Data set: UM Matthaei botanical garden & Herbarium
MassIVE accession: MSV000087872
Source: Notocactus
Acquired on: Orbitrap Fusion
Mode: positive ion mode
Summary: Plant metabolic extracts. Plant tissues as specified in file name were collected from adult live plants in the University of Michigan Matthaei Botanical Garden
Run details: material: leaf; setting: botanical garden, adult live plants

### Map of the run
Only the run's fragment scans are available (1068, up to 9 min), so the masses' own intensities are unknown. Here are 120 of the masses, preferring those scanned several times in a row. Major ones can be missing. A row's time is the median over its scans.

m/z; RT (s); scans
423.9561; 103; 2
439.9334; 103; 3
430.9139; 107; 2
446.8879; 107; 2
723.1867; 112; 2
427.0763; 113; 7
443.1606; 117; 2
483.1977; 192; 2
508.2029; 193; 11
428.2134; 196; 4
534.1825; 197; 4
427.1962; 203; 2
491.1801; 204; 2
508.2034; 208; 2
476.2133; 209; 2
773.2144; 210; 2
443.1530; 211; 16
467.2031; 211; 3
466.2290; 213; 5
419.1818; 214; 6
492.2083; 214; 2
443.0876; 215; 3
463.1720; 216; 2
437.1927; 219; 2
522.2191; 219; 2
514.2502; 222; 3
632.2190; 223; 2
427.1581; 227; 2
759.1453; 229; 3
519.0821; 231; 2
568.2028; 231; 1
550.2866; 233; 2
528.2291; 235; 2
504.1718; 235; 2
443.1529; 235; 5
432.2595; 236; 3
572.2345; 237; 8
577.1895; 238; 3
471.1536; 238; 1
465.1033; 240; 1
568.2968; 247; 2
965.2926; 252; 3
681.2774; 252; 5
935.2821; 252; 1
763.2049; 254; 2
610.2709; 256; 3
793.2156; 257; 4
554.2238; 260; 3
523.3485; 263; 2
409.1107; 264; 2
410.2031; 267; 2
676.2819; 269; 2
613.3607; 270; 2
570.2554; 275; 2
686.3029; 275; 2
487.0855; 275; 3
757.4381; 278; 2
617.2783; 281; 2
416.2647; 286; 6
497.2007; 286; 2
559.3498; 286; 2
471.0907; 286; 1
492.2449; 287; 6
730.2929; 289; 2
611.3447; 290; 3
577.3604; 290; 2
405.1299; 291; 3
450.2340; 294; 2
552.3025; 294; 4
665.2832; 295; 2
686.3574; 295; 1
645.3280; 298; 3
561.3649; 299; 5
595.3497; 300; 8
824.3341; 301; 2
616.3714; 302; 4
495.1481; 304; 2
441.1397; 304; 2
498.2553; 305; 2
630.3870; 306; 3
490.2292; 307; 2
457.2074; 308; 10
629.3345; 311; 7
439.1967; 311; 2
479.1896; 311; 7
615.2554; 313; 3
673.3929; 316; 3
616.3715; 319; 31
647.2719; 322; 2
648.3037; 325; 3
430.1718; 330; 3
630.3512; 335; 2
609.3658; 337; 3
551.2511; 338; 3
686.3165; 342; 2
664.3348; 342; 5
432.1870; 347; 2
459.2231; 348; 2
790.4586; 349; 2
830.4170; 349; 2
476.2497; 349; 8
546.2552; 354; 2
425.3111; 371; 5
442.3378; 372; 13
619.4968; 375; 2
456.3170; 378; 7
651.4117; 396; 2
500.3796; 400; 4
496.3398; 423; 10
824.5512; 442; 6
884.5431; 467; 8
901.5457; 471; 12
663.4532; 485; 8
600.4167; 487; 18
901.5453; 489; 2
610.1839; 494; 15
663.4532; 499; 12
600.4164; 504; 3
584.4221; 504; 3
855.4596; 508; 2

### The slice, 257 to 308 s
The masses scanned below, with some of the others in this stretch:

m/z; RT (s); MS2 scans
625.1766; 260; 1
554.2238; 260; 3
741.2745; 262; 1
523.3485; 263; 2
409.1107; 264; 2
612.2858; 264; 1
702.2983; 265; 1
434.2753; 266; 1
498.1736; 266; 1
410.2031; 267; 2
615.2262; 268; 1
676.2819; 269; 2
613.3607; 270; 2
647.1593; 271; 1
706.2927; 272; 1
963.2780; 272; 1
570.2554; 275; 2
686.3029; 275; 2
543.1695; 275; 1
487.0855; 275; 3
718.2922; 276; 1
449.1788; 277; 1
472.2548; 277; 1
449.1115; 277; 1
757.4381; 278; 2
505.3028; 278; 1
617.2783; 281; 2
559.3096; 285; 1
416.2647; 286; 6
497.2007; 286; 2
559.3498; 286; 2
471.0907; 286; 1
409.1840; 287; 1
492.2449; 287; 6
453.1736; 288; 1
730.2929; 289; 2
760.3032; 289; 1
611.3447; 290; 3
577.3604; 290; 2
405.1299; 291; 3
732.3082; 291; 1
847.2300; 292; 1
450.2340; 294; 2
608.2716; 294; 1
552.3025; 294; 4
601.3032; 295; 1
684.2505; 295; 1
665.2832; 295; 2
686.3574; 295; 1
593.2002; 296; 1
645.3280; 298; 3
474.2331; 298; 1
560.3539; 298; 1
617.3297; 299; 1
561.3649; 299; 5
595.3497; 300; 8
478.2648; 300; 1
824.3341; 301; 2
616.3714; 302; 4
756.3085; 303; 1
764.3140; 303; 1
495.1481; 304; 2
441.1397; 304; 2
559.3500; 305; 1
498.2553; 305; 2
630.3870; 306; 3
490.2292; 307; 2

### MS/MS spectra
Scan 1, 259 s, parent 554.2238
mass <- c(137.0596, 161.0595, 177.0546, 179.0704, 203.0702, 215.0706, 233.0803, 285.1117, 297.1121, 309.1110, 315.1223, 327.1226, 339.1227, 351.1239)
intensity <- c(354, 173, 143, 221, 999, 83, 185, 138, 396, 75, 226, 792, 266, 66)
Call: C26H36NO12+; most likely C26H32O12 as [M+NH4]+. No structure assigned. Estimated probability 0.99.
Assigned peaks:
327.1226 C19H19O5+
315.1223 C18H19O5+
297.1121 C18H17O4+
285.1117 C17H17O4+
233.0803 C13H13O4+
215.0706 C13H11O3+
203.0702 C12H11O3+
179.0704 C10H11O3+
177.0546 C10H9O3+
161.0595 C10H9O2+
137.0596 C8H9O2+

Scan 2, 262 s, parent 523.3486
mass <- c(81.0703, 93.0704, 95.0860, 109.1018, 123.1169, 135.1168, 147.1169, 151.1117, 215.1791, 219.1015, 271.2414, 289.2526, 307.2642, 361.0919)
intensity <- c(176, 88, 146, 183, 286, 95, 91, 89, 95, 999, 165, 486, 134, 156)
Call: Small ions: 147.1169 C11H15+, 135.1168 C10H15+, 123.1169 C9H15+, 109.1018 C8H13+, 95.0860 C7H11+, 93.0704 C7H9+, 81.0703 C6H9+. Candidate ion formulas, none certain: C27H47N4O6+, score 0.15. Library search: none.

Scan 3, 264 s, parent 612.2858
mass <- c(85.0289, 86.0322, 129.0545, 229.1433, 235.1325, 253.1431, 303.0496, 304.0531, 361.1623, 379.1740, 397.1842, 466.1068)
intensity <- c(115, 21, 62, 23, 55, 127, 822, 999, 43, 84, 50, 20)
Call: Tentative composition C26H46NO15+. This scan alone may not settle the call. Estimated probability 0.75.
Assigned peaks:
303.0496 C15H11O7+
253.1431 C14H21O4+
235.1325 C14H19O3+
129.0545 C6H9O3+
85.0289 C4H5O2+

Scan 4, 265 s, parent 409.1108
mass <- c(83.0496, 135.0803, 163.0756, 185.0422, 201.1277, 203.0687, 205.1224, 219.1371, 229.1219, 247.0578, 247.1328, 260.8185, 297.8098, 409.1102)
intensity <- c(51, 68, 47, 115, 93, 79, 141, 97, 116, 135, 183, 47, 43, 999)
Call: Tentative composition C17H22NaO10+. Estimated probability 0.60.
Assigned peaks:
409.1102 precursor
247.1328 C15H19O3+
247.0578 C11H12NaO5+
229.1219 C15H17O2+
219.1371 C14H19O2+
205.1224 C13H17O2+
203.0687 C10H12NaO3+
201.1277 C14H17O+
185.0422 C6H10NaO5+
163.0756 C10H11O2+
135.0803 C9H11O+
83.0496 C5H7O+

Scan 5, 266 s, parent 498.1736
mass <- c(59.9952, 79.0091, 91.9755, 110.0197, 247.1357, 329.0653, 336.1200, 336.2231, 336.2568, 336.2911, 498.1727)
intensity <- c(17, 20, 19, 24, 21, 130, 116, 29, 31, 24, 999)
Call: Tentative composition C24H29NNaO9+. Estimated probability 0.68.
Ranked candidates for C24H29NO9 [M+Na]+:
COc1cc(CCNC(=O)C=Cc2ccc(OC3OC(CO)C(O)C(O)C3O)cc2)ccc1O (0.34)
none of these (0.66)
Assigned peaks:
498.1727 precursor
336.1200 C18H19NNaO4+
329.0653 C17H13O7+
247.1357 C18H17N+•

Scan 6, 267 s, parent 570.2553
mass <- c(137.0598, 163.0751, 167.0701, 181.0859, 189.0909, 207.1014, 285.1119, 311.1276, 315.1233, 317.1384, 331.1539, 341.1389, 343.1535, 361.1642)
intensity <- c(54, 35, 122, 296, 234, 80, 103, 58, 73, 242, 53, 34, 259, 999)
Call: [M+NH4]+ of C27H36O12; a weak lead is COc1cc(C2Oc3c(OC)cc(CCCO)cc3C2COC2OC(CO)C(O)C(O)C2O)cc(OC)c1O or something close to it. Estimated probability 0.52. Class: 2-arylbenzofuran flavonoids.
Assigned peaks:
361.1642 C20H25O6+
343.1535 C20H23O5+
331.1539 C19H23O5+
317.1384 C18H21O5+
315.1233 C18H19O5+
311.1276 C19H19O4+
285.1119 C17H17O4+
207.1014 C12H15O3+
189.0909 C12H13O2+
181.0859 C10H13O3+
167.0701 C9H11O3+
137.0598 C8H9O2+

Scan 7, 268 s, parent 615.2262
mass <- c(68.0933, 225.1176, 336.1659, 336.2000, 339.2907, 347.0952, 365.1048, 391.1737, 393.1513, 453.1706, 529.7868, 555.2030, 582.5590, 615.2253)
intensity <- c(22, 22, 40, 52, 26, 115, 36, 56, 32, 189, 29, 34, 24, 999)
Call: Tentative composition C26H40NaO15+.

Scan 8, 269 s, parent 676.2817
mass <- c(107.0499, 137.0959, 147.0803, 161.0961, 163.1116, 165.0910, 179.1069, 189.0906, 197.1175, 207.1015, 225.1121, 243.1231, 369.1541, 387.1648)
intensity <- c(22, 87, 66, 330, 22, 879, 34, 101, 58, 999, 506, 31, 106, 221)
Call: Tentative composition C30H46NO16+. This scan alone may not settle the call. Estimated probability 0.71.
Assigned peaks:
387.1648 C18H27O9+
369.1541 C18H25O8+
225.1121 C12H17O4+
207.1015 C12H15O3+
197.1175 C11H17O3+
189.0906 C12H13O2+
165.0910 C10H13O2+
161.0961 C11H13O+
147.0803 C10H11O+
137.0959 C9H13O+

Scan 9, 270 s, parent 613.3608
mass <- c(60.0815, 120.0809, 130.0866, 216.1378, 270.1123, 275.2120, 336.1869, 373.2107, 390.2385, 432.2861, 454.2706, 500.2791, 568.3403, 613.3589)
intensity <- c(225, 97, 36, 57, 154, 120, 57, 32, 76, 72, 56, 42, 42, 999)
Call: Tentative composition C33H49N4O7+. Estimated probability 0.51.
Assigned peaks:
613.3589 precursor
568.3403 C32H46N3O6+ (loss of CH3NO)
500.2791 C32H38NO4+
454.2706 C26H36N3O4+
432.2861 C24H38N3O4+
390.2385 C21H32N3O4+
373.2107 C21H29N2O4+
336.1869 C26H24+•
275.2120 C17H27N2O+
270.1123 C16H16NO3+
216.1378 C14H18NO+
130.0866 C6H12NO2+
120.0809 C8H10N+
60.0815 C3H10N+

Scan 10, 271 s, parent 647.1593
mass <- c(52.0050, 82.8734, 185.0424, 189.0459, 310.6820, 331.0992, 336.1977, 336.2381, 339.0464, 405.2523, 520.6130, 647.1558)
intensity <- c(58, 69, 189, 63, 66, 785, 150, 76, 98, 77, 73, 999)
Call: C28H32NaO16+; most likely C28H32O16 as [M+Na]+. No structure assigned. Estimated probability 0.73. Class: Flavonoids. This scan alone may not settle the call.
Ranked candidates for C28H32O16 [M+Na]+:
Isorhamnetin 3-O-neohesperidoside, COc1cc(-c2oc3cc(O)cc(O)c3c(=O)c2OC2OC(CO)C(O)C(O)C2OC2OC(C)C(O)C(O)C2O)ccc1O (0.05)
isorhamnetin-3-O-rutinoside, COc1cc(-c2oc3cc(O)cc(O)c3c(=O)c2OC2OC(COC3OC(C)C(O)C(O)C3O)C(O)C(O)C2O)ccc1O (0.04)
COc1cc(-c2oc3cc(O)cc(O)c3c(=O)c2OCC2OC(OC3OC(C)C(O)C(O)C3O)C(O)C(O)C2O)ccc1O (0.04)
none of these (0.87)
Assigned peaks:
647.1558 precursor
339.0464 C16H12NaO7+
331.0992 C12H20NaO9+
185.0424 C6H10NaO5+

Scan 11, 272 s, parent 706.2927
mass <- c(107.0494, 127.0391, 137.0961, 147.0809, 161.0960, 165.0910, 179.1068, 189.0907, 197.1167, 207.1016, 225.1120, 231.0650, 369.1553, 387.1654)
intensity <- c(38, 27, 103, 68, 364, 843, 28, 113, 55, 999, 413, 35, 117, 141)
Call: Tentative composition C31H48NO17+. This scan alone may not settle the call. Estimated probability 0.74.
Assigned peaks:
387.1654 C18H27O9+
369.1553 C18H25O8+
225.1120 C12H17O4+
207.1016 C12H15O3+
197.1167 C11H17O3+
189.0907 C12H13O2+
165.0910 C10H13O2+
161.0960 C11H13O+
147.0809 C10H11O+
137.0961 C9H13O+

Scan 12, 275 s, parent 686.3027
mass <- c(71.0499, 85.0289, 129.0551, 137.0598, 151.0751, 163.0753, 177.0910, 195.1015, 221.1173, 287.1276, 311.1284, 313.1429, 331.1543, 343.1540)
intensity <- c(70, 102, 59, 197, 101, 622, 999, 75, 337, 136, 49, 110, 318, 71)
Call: C32H48NO15+; most likely C32H44O15 as [M+NH4]+. No structure assigned. Estimated probability 0.98. Class: 2-arylbenzofuran flavonoids.
Ranked candidates for C32H44O15 [M+NH4]+:
COc1cc(C2Oc3c(OC)cc(CCCO)cc3C2COC2OC(COC3OC(C)C(O)C(O)C3O)C(O)C(O)C2O)ccc1O (0.18)
COc1cc(C2Oc3c(OC)cc(CCCOC4OC(CO)C(O)C(O)C4O)cc3C2COC2OC(C)C(O)C(O)C2O)ccc1O (0.14)
COc1cc(C2Oc3c(OC)cc(CCCO)cc3C2COC2OC(CO)C(O)C(O)C2O)ccc1OC1OC(C)C(O)C(O)C1O (in silico) (0.06)
none of these (0.62)
Assigned peaks:
343.1540 C20H23O5+
331.1543 C19H23O5+
313.1429 C19H21O4+
311.1284 C19H19O4+
287.1276 C17H19O4+
221.1173 C13H17O3+
195.1015 C11H15O3+
177.0910 C11H13O2+
163.0753 C10H11O2+
151.0751 C9H11O2+
137.0598 C8H9O2+
129.0551 C6H9O3+
85.0289 C4H5O2+
71.0499 C4H7O+

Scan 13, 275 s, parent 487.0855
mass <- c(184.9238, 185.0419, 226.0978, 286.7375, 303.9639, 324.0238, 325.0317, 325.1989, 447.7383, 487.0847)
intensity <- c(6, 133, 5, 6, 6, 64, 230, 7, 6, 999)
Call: [M+Na]+ of C21H20O12; a weak lead is Hyperoside, O=c1c(OC2OC(CO)C(O)C(O)C2O)c(-c2ccc(O)c(O)c2)oc2cc(O)cc(O)c12 or something close to it. Estimated probability 0.65. Class: Flavonoids.
Assigned peaks:
487.0847 precursor
325.0317 C15H10NaO7+
324.0238 C15H9NaO7+•
185.0419 C6H10NaO5+

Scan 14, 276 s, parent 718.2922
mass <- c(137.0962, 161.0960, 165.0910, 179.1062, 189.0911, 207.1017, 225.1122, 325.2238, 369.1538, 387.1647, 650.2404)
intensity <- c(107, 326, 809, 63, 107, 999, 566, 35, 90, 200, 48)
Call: C32H48NO17+; most likely C32H44O17 as [M+NH4]+. No structure assigned. This scan alone may not settle the call. Estimated probability 0.84.
Assigned peaks:
387.1647 C18H27O9+
369.1538 C18H25O8+
225.1122 C12H17O4+
207.1017 C12H15O3+
189.0911 C12H13O2+
179.1062 C11H15O2+
165.0910 C10H13O2+
161.0960 C11H13O+
137.0962 C9H13O+

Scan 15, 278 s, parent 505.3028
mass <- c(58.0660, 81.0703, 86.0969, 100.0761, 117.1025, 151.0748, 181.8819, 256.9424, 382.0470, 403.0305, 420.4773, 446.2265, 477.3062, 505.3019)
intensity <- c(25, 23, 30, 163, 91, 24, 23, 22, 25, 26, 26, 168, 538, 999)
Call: Tentative composition C26H41N4O6+. Estimated probability 0.53.
Assigned peaks:
505.3019 precursor
477.3062 C25H41N4O5+ (loss of CO)
151.0748 C9H11O2+
117.1025 C5H13N2O+
100.0761 C5H10NO+
86.0969 C5H12N+
81.0703 C6H9+
58.0660 C3H8N+

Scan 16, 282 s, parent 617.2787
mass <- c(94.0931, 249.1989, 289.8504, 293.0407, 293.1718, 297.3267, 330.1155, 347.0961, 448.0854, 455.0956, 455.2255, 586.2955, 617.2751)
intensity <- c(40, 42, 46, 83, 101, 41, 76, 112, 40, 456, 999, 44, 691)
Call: C27H46NaO14+; most likely C27H46O14 as [M+Na]+. No structure assigned. This scan alone may not settle the call. Estimated probability 0.92.
Assigned peaks:
617.2751 precursor
455.2255 C21H36NaO9+
293.1718 C15H26NaO4+

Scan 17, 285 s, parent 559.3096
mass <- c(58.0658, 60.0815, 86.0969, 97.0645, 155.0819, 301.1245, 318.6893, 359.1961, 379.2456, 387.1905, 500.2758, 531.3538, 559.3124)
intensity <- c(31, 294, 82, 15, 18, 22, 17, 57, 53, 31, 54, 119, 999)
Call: Losses from the precursor: C6H12O6 to 379.2456. Small ions: 155.0819 C7H11N2O2+, 86.0969 C5H12N+, 60.0815 C3H10N+, 58.0658 C3H8N+. Formula: undetermined. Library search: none.

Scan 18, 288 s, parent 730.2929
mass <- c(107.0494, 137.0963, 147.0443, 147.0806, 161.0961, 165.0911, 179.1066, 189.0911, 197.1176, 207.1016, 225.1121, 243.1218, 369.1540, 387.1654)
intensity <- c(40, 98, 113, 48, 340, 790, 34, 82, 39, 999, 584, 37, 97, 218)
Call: C33H48NO17+; most likely C33H44O17 as [M+NH4]+. No structure assigned. Estimated probability 0.96.
Assigned peaks:
387.1654 C18H27O9+
369.1540 C18H25O8+
225.1121 C12H17O4+
207.1016 C12H15O3+
189.0911 C12H13O2+
165.0911 C10H13O2+
161.0961 C11H13O+
147.0806 C10H11O+
147.0443 C9H7O2+
137.0963 C9H13O+
107.0494 C7H7O+

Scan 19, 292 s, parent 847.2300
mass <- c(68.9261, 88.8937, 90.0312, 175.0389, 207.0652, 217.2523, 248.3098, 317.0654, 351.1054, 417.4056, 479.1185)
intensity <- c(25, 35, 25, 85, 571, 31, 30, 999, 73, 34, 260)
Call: C39H43O21+; most likely C39H42O21 as [M+H]+. No structure assigned. Estimated probability 0.87.
Assigned peaks:
479.1185 C22H23O12+
317.0654 C16H13O7+
207.0652 C11H11O4+
175.0389 C10H7O3+

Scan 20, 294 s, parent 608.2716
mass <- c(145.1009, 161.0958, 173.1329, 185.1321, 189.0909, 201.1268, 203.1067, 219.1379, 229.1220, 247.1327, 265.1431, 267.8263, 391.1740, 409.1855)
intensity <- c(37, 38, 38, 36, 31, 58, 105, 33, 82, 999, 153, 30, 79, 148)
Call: C30H42NO12+; most likely C30H38O12 as [M+NH4]+. No structure assigned. Estimated probability 0.96.
Assigned peaks:
409.1855 C21H29O8+
391.1740 C21H27O7+
265.1431 C15H21O4+
247.1327 C15H19O3+
229.1220 C15H17O2+
203.1067 C13H15O2+
201.1268 C14H17O+

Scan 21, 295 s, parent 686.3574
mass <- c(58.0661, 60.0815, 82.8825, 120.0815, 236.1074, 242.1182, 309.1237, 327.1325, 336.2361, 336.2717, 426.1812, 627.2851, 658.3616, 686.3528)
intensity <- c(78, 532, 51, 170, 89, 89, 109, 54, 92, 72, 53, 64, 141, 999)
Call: Tentative composition C38H48N5O7+. Another ion of the same compound would help confirm this. Estimated probability 0.63.
Assigned peaks:
686.3528 precursor
658.3616 C37H48N5O6+ (loss of CO)
627.2851 C35H39N4O7+ (loss of C3H9N)
426.1812 C26H24N3O3+
309.1237 C18H17N2O3+
242.1182 C15H16NO2+
236.1074 C16H14NO+
120.0815 C8H10N+
60.0815 C3H10N+
58.0661 C3H8N+

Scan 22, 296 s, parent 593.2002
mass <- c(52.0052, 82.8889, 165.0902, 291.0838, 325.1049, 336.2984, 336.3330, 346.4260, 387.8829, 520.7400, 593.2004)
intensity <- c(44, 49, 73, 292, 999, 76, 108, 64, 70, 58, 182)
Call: Tentative composition C27H38KO12+. Another ion of the same compound would help confirm this. Estimated probability 0.72.
Assigned peaks:
593.2004 precursor
325.1049 C14H22KO6+
291.0838 C10H20KO7+
165.0902 C10H13O2+

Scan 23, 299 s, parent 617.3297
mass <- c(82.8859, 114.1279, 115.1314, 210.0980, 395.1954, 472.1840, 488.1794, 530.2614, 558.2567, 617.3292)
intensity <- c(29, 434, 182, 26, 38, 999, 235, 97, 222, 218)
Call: Losses from the precursor: C3H9N to 558.2567. Small ions: 114.1279 C7H16N+. Formula: undetermined. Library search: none.

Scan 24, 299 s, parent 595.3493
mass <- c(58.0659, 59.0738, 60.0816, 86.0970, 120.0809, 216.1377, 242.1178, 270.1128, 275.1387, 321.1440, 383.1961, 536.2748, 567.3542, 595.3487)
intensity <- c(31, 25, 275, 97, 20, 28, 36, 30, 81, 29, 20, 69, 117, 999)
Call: Losses from the precursor: CO to 567.3542, C3H9N to 536.2748. Small ions: 120.0809 C8H10N+, 86.0970 C5H12N+, 60.0816 C3H10N+, 58.0659 C3H8N+. Formula: undetermined. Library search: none.

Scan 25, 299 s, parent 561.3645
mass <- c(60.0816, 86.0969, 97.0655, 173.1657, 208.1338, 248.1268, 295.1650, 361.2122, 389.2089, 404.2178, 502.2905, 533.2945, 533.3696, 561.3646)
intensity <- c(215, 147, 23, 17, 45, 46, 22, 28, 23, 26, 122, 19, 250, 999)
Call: Tentative composition C30H49N4O6+. Estimated probability 0.73.
Assigned peaks:
561.3646 precursor
533.3696 C29H49N4O5+ (loss of CO)
502.2905 C27H40N3O6+ (loss of C3H9N)
404.2178 C21H30N3O5+
389.2089 C21H29N2O5+
361.2122 C20H29N2O4+
295.1650 C15H23N2O4+
208.1338 C12H18NO2+
173.1657 C9H21N2O+
97.0655 C6H9O+
86.0969 C5H12N+
60.0816 C3H10N+

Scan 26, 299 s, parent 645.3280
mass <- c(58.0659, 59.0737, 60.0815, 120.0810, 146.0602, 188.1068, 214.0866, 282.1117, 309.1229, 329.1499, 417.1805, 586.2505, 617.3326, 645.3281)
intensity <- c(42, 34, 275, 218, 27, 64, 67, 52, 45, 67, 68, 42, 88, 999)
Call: Tentative composition C36H45N4O7+. Estimated probability 0.78.
Assigned peaks:
645.3281 precursor
617.3326 C35H45N4O6+ (loss of CO)
417.1805 C25H25N2O4+
329.1499 C18H21N2O4+
309.1229 C18H17N2O3+
214.0866 C13H12NO2+
188.1068 C12H14NO+
146.0602 C9H8NO+
120.0810 C8H10N+
60.0815 C3H10N+
58.0659 C3H8N+

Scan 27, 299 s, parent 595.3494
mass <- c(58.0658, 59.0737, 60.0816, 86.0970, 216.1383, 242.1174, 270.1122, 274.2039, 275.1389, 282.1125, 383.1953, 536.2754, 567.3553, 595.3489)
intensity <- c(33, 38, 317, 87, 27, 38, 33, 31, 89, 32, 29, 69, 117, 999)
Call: Losses from the precursor: CO to 567.3553, C3H9N to 536.2754. Small ions: 86.0970 C5H12N+, 60.0816 C3H10N+, 58.0658 C3H8N+. Formula: undetermined. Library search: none.

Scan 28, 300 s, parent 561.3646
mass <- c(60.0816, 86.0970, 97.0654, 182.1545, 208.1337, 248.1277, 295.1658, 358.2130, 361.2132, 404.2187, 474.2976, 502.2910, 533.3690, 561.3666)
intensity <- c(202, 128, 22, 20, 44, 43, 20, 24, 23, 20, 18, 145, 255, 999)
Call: Tentative composition C30H49N4O6+. Estimated probability 0.73.
Assigned peaks:
561.3666 precursor
533.3690 C29H49N4O5+ (loss of CO)
502.2910 C27H40N3O6+ (loss of C3H9N)
474.2976 C26H40N3O5+ (loss of C4H9NO)
404.2187 C21H30N3O5+
361.2132 C20H29N2O4+
358.2130 C20H28N3O3+
295.1658 C15H23N2O4+
248.1277 C14H18NO3+
208.1337 C12H18NO2+
182.1545 C11H20NO+
97.0654 C6H9O+
86.0970 C5H12N+
60.0816 C3H10N+

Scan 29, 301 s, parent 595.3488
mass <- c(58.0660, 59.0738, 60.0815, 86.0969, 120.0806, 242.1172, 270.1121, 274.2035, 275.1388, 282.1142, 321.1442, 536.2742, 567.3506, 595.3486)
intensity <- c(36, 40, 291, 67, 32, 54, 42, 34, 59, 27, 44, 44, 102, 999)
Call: Losses from the precursor: C3H9N to 536.2742. Small ions: 120.0806 C8H10N+, 86.0969 C5H12N+, 60.0815 C3H10N+, 58.0660 C3H8N+. Formula: undetermined. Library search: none.

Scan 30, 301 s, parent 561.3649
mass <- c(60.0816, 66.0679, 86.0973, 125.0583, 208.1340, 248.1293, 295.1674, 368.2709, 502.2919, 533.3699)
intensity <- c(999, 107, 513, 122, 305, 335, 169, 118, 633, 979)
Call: Tentative composition C30H49N4O6+. Estimated probability 0.73.
Assigned peaks:
533.3699 C29H49N4O5+ (loss of CO)
502.2919 C27H40N3O6+ (loss of C3H9N)
368.2709 C23H34N3O+
295.1674 C18H21N3O+•
248.1293 C14H18NO3+
208.1340 C12H18NO2+
125.0583 C5H7N3O+•
86.0973 C5H12N+
60.0816 C3H10N+

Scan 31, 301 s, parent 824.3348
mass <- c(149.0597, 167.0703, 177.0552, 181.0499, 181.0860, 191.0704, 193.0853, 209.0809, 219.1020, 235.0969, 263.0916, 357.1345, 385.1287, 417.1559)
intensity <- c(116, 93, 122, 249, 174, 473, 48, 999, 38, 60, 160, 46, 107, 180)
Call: C39H54NO18+; most likely C39H50O18 as [M+NH4]+. No structure assigned. Estimated probability 0.98.
Ranked candidates for C39H50O18 [M+NH4]+:
COc1cc(C2OCC3C(c4cc(OC)c(OC(CO)C(O)c5cc(OC)c(OC6OC(CO)C(O)C(O)C6O)c(OC)c5)c(OC)c4)OCC23)cc(OC)c1O (0.09)
COc1cc(C(O)C(CO)Oc2c(OC)cc(C3OCC4C(c5cc(OC)c(OC6OC(CO)C(O)C(O)C6O)c(OC)c5)OCC34)cc2OC)cc(OC)c1O (0.07)
none of these (0.84)
Assigned peaks:
417.1559 C22H25O8+
385.1287 C21H21O7+
357.1345 C20H21O6+
263.0916 C14H15O5+
235.0969 C13H15O4+
209.0809 C11H13O4+
193.0853 C11H13O3+
191.0704 C11H11O3+
181.0860 C10H13O3+
181.0499 C9H9O4+
177.0552 C10H9O3+
167.0703 C9H11O3+
149.0597 C9H9O2+

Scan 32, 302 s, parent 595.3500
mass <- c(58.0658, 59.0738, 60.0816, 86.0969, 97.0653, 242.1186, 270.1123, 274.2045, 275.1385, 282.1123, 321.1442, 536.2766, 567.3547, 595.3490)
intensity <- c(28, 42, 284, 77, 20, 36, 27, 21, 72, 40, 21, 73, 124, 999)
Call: Losses from the precursor: CO to 567.3547, C3H9N to 536.2766. Small ions: 97.0653 C6H9O+, 86.0969 C5H12N+, 60.0816 C3H10N+, 58.0658 C3H8N+. Formula: undetermined. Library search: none.

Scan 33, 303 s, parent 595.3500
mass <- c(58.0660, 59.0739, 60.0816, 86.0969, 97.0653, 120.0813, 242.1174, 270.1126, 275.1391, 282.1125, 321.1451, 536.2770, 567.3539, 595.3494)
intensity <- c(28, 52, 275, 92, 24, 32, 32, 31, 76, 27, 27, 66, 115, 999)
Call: Losses from the precursor: CO to 567.3539, C3H9N to 536.2770. Small ions: 120.0813 C8H10N+, 97.0653 C6H9O+, 86.0969 C5H12N+, 60.0816 C3H10N+, 58.0660 C3H8N+. Formula: undetermined. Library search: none.

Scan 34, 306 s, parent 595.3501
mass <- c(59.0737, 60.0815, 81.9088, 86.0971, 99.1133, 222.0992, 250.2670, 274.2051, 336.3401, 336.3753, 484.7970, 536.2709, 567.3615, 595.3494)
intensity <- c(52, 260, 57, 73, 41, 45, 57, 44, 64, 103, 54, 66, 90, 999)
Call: Small ions: 86.0971 C5H12N+, 60.0815 C3H10N+. Formula: undetermined. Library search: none.

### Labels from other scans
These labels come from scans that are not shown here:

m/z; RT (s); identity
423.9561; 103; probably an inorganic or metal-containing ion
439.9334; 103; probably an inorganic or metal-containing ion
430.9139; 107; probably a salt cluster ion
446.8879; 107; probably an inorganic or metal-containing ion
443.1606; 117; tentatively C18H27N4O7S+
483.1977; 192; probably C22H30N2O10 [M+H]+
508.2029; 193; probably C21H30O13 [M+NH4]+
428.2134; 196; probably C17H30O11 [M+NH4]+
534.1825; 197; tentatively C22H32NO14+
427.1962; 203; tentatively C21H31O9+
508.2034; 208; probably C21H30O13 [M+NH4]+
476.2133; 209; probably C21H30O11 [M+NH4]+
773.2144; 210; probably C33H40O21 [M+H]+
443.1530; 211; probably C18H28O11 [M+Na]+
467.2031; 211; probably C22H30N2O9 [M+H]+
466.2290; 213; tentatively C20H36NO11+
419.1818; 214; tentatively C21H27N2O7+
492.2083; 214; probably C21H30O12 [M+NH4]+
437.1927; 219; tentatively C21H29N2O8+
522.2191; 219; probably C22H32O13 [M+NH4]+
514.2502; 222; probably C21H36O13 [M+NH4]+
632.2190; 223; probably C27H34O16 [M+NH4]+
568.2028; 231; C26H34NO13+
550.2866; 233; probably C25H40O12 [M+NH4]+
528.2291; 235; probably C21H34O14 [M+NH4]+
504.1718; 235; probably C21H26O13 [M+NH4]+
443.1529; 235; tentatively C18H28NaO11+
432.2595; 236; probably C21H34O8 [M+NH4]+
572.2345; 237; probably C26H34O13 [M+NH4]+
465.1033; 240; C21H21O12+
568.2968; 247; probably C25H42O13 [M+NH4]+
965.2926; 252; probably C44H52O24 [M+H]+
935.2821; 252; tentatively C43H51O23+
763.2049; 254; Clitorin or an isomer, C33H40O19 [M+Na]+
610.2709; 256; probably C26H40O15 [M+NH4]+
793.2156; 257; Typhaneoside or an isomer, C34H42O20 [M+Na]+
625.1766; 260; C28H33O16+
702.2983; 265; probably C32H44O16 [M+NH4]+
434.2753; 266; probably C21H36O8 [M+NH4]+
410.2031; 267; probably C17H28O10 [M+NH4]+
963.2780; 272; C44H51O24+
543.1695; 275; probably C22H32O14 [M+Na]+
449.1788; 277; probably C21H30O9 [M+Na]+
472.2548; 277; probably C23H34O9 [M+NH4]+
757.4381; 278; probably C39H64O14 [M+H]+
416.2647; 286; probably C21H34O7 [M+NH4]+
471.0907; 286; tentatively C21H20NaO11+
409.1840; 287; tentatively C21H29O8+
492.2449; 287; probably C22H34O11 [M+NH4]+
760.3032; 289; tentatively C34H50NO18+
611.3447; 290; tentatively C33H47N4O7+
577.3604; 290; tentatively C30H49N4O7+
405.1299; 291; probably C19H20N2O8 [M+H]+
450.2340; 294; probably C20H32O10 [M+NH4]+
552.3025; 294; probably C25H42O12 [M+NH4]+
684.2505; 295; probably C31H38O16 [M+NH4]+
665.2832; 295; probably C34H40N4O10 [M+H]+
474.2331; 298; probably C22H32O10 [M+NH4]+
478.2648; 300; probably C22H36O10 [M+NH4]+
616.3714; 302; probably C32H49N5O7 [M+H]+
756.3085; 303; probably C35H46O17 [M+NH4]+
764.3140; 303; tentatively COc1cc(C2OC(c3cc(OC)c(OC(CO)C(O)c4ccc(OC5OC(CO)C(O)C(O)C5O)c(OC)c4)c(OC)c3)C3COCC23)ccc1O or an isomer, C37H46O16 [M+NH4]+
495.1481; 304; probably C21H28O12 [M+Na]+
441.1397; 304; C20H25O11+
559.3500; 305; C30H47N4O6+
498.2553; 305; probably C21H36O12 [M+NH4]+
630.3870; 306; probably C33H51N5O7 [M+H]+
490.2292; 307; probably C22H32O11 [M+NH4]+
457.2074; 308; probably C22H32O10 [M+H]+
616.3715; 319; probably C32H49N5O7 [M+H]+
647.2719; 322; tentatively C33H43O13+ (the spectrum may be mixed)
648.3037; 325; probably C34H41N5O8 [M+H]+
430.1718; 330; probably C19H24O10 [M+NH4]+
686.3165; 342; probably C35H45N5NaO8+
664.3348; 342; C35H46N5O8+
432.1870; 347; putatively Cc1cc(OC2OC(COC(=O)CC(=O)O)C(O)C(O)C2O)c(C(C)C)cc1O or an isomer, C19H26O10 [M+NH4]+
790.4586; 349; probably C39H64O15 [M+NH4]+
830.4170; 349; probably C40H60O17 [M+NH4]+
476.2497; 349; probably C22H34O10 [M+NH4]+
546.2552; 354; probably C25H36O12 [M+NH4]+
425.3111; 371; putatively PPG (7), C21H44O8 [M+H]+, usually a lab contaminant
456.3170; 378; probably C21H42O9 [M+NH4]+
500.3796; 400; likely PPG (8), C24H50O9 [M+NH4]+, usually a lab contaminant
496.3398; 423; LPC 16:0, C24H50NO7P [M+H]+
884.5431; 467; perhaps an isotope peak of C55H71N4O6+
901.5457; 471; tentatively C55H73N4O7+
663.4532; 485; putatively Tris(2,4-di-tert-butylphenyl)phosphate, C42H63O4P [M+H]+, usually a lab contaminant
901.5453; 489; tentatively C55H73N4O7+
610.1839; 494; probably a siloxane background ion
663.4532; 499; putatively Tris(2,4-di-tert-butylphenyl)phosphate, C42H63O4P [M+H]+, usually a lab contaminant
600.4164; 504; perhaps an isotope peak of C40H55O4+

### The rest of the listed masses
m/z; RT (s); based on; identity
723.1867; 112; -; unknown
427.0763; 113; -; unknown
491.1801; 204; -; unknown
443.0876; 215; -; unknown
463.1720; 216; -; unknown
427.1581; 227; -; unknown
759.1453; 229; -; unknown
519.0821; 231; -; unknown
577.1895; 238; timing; probably [M+Na]+ of the molecule that gives 572.2345 (C26H34O13)
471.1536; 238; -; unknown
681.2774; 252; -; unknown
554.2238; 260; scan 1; probably C26H32O12 [M+NH4]+
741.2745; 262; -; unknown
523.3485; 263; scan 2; unknown
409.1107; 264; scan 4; tentatively C17H22NaO10+
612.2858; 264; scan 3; tentatively C26H46NO15+
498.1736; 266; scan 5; tentatively C24H29NNaO9+
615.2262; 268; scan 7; tentatively C26H40NaO15+
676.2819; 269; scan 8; tentatively C30H46NO16+
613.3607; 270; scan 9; tentatively C33H49N4O7+
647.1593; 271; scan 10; probably C28H32O16 [M+Na]+
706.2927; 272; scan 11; tentatively C31H48NO17+
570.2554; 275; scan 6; tentatively COc1cc(C2Oc3c(OC)cc(CCCO)cc3C2COC2OC(CO)C(O)C(O)C2O)cc(OC)c1O or an isomer, C27H36O12 [M+NH4]+
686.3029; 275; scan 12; probably C32H44O15 [M+NH4]+
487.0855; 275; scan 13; tentatively Hyperoside or an isomer, C21H20O12 [M+Na]+
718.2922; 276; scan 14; probably C32H44O17 [M+NH4]+
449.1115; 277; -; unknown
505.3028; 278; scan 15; tentatively C26H41N4O6+
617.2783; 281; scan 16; probably C27H46O14 [M+Na]+
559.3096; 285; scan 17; unknown
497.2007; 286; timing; probably [M+Na]+ of the molecule that gives 492.2449 (C22H34O11)
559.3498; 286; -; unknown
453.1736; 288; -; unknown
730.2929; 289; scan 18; probably C33H44O17 [M+NH4]+
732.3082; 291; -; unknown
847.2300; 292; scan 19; probably C39H42O21 [M+H]+
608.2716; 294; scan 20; probably C30H38O12 [M+NH4]+
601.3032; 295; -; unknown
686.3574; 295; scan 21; tentatively C38H48N5O7+
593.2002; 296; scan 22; tentatively C27H38KO12+
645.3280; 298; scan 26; tentatively C36H45N4O7+
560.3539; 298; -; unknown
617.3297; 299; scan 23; unknown
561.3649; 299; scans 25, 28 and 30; tentatively C30H49N4O6+
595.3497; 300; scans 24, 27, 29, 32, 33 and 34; unknown
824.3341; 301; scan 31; probably C39H50O18 [M+NH4]+
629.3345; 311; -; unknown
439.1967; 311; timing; probably [M+H-H2O]+ of the molecule that gives 457.2074 (C22H32O10)
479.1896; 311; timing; probably [M+Na]+ of the molecule that gives 457.2074 (C22H32O10)
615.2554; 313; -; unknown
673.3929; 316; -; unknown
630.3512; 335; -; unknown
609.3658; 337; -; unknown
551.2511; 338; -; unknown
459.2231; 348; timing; probably [M+H]+ of the molecule that gives 476.2497 (C22H34O10)
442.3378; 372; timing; probably [M+NH4]+ of the molecule that gives 425.3111 (putatively PPG (7)), usually a lab contaminant
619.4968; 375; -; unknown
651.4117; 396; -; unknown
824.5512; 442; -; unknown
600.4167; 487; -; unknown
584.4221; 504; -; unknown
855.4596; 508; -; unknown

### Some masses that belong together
- At 237 s, 2 masses probably come from one molecule, C26H34O13: 572.2345 [M+NH4]+ and 577.1895 [M+Na]+.
- At 287 s, 2 masses probably come from one molecule, C22H34O11: 492.2449 [M+NH4]+ and 497.2007 [M+Na]+.
- At 308 s, 3 masses probably come from one molecule, C22H32O10: 457.2074 [M+H]+, 479.1896 [M+Na]+ and 439.1967 [M+H-H2O]+.
- At 349 s, 2 masses probably come from one molecule, C22H34O10: 476.2497 [M+NH4]+ and 459.2231 [M+H]+.
- At 371 s, 2 masses probably come from one molecule, putatively PPG (7) (C21H44O8), usually a lab contaminant: 425.3111 [M+H]+ and 442.3378 [M+NH4]+.